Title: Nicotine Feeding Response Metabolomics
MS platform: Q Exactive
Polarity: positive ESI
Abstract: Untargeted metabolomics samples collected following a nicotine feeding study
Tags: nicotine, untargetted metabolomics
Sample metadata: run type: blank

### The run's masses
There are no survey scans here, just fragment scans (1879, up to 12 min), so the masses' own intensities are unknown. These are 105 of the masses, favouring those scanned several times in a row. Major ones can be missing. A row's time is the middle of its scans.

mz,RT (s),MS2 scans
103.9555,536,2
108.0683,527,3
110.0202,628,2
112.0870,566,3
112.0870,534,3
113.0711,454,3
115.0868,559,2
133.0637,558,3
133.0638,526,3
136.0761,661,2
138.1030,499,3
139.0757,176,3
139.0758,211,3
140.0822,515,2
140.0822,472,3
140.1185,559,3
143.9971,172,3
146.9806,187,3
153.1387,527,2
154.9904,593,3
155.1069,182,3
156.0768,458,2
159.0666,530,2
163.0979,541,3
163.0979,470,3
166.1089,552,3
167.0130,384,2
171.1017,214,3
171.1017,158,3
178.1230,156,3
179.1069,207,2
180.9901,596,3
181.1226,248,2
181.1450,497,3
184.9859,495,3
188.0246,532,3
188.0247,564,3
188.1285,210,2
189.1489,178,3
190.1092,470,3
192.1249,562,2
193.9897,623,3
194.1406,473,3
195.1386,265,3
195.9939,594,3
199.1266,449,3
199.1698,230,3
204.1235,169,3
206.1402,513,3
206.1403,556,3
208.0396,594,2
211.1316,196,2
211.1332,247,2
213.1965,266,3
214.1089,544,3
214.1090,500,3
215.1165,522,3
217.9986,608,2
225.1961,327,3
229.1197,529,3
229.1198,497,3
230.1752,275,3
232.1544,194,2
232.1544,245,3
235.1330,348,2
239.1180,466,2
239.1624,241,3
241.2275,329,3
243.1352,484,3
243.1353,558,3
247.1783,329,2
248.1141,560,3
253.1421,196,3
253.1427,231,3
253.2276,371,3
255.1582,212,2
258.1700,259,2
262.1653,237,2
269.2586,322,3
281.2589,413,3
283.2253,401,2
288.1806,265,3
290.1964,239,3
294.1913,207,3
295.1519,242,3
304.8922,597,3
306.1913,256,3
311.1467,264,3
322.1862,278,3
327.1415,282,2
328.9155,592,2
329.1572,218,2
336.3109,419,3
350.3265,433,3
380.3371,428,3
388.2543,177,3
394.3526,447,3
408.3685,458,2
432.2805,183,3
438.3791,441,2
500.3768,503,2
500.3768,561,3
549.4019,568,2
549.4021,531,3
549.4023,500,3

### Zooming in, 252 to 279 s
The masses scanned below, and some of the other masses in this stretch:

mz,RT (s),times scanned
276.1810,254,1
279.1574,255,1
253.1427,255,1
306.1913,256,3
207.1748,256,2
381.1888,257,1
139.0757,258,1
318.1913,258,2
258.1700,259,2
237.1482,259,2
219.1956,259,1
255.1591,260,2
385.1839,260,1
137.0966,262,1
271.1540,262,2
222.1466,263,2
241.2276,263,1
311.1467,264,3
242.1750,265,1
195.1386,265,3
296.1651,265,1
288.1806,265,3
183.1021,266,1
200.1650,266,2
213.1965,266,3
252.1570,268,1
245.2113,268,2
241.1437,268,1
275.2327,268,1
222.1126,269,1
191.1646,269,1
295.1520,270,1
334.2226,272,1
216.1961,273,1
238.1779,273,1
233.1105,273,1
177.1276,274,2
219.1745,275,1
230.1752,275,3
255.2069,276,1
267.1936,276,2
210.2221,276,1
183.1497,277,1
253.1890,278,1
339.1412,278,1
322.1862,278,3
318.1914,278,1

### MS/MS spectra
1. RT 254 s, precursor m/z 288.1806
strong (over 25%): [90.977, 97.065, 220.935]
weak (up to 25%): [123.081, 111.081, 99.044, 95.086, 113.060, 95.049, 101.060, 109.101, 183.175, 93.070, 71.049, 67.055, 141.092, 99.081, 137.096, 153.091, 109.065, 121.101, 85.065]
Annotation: Composition C14H26NO5+; not identified further. This ion alone may not settle the call.

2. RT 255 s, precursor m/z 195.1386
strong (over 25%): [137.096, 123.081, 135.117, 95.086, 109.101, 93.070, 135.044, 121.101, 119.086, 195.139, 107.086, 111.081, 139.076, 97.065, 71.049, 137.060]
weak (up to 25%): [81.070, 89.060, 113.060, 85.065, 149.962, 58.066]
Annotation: Losses from the precursor: C4H8 to 139.076, C2H4O2 to 135.117. C12H19O2+; most likely C12H18O2 as [M+H]+. No structure assigned.

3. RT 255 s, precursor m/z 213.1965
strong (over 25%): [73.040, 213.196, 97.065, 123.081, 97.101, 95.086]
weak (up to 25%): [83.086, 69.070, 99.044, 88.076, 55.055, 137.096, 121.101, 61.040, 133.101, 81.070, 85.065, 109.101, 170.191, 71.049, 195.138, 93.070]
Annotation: Losses from the precursor: HNCO to 170.191. Tentative composition C12H25N2O+.
Candidates for C12H24N2O [M+H]+, with the chance of each:
- C=CCCCCCCCCCNC(N)=O (in silico): 11%
- 4-ethyl-4-(3-methylpentyl)-1,3-diazinan-2-one, CCC(C)CCC1(CC)CCNC(=O)N1: 3%
- other: 86%

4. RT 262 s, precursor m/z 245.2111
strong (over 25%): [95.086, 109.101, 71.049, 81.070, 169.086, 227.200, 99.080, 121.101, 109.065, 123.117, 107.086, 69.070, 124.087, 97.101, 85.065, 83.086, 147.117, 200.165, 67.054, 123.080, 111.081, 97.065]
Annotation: Fragments: 109.101 C8H13+, 95.086 C7H11+, 71.049 C4H7O+. C14H29O3+; most likely C14H28O3 as [M+H]+. No structure assigned.

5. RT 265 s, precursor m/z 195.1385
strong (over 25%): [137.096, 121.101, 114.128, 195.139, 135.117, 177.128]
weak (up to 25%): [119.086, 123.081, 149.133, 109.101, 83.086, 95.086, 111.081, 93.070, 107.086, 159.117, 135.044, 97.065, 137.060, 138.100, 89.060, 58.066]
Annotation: Composition C12H19O2+; not identified further.

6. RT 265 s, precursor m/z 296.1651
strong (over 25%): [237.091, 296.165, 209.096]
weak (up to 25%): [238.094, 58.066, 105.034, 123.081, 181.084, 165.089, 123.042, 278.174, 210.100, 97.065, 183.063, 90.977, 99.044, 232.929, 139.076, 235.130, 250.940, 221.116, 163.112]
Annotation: Losses from the precursor: C3H9N to 237.091. Tentative composition C19H22NO2+.

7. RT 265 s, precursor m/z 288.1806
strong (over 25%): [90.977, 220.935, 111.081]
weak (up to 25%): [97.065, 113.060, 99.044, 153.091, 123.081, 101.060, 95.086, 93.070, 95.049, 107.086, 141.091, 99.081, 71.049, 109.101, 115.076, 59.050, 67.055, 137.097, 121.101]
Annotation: Composition C14H26NO5+; not identified further. This ion alone may not settle the call.

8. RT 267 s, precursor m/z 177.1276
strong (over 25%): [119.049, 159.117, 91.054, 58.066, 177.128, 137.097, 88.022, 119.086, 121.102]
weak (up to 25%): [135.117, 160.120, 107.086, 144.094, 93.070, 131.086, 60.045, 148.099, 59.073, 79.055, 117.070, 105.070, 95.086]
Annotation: Fragment formulas: 159.117 C12H15+, 119.049 C8H7O+. Composition C12H17O+; not identified further. May be an in-source fragment.

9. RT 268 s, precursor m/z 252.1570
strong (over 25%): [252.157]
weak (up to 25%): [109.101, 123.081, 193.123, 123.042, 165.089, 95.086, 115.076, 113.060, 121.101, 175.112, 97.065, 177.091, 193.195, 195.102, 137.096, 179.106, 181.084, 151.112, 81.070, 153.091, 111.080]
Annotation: Composition C12H23NNaO3+; not identified further. This ion alone may not settle the call.

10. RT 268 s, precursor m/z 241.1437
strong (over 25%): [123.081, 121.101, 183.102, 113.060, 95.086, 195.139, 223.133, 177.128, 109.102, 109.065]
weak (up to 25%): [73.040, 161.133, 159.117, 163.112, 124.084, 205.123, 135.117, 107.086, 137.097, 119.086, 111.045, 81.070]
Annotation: Fragments: 183.102 C10H15O3+, 121.101 C9H13+, 113.060 C6H9O2+, 95.086 C7H11+. Composition C13H21O4+; not identified further.

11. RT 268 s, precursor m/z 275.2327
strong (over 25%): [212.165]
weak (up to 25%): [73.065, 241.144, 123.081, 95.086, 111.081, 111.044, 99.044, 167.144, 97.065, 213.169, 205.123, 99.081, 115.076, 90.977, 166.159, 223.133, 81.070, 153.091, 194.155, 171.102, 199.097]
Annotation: Fragments with one fitting formula: 115.076 C6H11O2+, 99.081 C6H11O+, 97.065 C6H9O+, 95.086 C7H11+, 73.065 C4H9O+. Ranked ion formulas (unconfirmed): C14H31N2O3+, score 0.19. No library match.

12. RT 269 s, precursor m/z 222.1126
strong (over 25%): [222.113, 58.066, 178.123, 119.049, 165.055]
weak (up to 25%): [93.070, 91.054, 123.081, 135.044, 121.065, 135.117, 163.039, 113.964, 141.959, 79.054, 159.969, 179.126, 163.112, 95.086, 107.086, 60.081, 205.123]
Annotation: Composition C12H16NO3+; not identified further.

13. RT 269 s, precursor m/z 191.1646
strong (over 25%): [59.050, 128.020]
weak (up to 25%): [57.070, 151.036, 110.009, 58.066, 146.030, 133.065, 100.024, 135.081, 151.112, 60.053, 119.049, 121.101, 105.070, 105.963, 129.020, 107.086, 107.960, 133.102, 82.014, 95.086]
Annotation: C10H23O3+; most likely C10H22O3 as [M+H]+. No structure assigned. Class: Organooxygen compounds.
Candidates for C10H22O3 [M+H]+, with the chance of each:
- 1-(1-butoxypropan-2-yloxy)propan-2-ol, CCCCOCC(C)OCC(C)O: 27%
- 2-(2-butoxypropoxy)propan-1-ol, CCCCOC(C)COC(C)CO: 5%
- 3-(3-butoxypropoxy)propan-1-ol, CCCCOCCCOCCCO (in silico): 3%
- 1-(2-butoxypropoxy)propan-2-ol, CCCCOC(C)COCC(C)O: 3%
- other: 62%

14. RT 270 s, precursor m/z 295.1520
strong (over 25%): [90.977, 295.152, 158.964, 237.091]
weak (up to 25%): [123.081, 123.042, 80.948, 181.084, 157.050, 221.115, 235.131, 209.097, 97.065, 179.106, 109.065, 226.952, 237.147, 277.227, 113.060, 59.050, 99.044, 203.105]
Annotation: Losses from the precursor: C2H4O2 to 235.131. Composition C14H24NaO5+; not identified further. This ion alone may not settle the call.

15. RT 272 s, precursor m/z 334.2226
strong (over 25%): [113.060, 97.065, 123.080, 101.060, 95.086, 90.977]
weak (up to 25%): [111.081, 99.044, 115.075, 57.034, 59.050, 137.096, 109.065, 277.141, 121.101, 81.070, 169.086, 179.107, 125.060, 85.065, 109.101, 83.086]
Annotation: C16H32NO6+; most likely C16H28O6 as [M+NH4]+. No structure assigned.

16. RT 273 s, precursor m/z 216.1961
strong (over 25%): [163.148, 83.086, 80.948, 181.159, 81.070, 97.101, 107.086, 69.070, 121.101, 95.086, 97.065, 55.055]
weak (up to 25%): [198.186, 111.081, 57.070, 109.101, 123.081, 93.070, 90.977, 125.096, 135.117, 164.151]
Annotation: Composition C12H26NO2+; not identified further.
Candidates for C12H25NO2 [M+H]+, with the chance of each:
- 12-hydroxydodecanamide, NC(=O)CCCCCCCCCCCO: 15%
- 3-hydroxydodecanamide, CCCCCCCCCC(O)CC(N)=O: 7%
- other: 78%

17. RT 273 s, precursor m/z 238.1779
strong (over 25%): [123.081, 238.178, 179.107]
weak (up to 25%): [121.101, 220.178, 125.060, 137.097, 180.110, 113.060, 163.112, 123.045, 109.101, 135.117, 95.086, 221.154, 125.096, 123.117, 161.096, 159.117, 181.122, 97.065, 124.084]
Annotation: Composition C12H25NNaO2+; not identified further. This ion alone may not settle the call.

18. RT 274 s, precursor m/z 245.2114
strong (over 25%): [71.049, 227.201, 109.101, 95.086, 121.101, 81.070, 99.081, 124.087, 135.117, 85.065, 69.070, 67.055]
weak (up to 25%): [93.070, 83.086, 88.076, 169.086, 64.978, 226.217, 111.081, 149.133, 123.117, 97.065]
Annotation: C14H29O3+; most likely C14H28O3 as [M+H]+. No structure assigned.

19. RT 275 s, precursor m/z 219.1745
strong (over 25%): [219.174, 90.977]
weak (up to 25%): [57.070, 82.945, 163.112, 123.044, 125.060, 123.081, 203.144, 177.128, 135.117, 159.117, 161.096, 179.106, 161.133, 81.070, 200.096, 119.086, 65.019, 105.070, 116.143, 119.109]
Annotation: Losses from the precursor: C4H8 to 163.112. Tentative composition C15H23O+.

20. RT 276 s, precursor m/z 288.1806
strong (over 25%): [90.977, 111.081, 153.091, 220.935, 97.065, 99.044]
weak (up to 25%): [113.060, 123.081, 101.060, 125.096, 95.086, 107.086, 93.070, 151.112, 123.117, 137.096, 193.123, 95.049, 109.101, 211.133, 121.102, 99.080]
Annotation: Tentative composition C14H26NO5+. This ion alone may not settle the call.

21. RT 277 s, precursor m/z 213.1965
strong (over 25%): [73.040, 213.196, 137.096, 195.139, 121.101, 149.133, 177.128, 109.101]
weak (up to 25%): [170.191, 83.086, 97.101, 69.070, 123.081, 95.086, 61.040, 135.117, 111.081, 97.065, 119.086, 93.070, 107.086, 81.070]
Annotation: Losses from the precursor: HNCO to 170.191. C12H25N2O+; most likely C12H24N2O as [M+H]+. No structure assigned.

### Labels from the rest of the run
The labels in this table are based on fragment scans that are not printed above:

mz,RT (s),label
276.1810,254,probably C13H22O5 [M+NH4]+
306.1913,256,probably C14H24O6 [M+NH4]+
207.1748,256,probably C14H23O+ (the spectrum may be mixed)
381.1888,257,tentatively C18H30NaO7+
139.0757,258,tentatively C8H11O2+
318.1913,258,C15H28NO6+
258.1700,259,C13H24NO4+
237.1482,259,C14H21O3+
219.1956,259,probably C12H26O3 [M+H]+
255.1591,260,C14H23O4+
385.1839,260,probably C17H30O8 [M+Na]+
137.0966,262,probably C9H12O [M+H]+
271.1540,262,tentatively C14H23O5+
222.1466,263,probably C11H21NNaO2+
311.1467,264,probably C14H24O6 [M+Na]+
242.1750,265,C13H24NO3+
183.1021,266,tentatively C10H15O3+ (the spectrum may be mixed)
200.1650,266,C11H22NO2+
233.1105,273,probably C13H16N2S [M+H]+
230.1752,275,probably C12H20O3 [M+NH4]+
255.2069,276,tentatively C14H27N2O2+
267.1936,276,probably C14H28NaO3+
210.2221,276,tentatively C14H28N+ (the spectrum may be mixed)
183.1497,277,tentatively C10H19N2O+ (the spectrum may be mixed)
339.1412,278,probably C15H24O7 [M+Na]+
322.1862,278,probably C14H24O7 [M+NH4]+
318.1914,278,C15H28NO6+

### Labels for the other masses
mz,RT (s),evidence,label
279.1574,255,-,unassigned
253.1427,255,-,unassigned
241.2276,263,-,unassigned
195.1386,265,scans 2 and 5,probably C12H18O2 [M+H]+
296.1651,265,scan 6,tentatively C19H22NO2+
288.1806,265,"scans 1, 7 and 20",probably C14H26NO5+
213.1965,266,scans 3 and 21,probably C12H24N2O [M+H]+
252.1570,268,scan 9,probably C12H23NNaO3+
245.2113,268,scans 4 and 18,probably C14H28O3 [M+H]+
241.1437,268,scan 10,C13H21O4+
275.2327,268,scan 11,unassigned
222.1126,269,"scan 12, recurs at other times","C12H16NO3+ (perhaps background, or a peak's tail)"
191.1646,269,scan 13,probably C10H22O3 [M+H]+
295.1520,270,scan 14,probably C14H24NaO5+
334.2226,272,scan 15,probably C16H28O6 [M+NH4]+
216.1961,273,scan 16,C12H26NO2+
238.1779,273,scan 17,probably C12H25NNaO2+
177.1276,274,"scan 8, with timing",probably [M+H-2H2O]+ of the molecule that gives 230.1752 (C12H20O3)
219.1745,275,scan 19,tentatively C15H23O+
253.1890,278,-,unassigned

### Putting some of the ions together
- At 275 s, 2 masses probably come from one molecule, C12H20O3: 230.1752 [M+NH4]+ and 177.1276 [M+H-2H2O]+.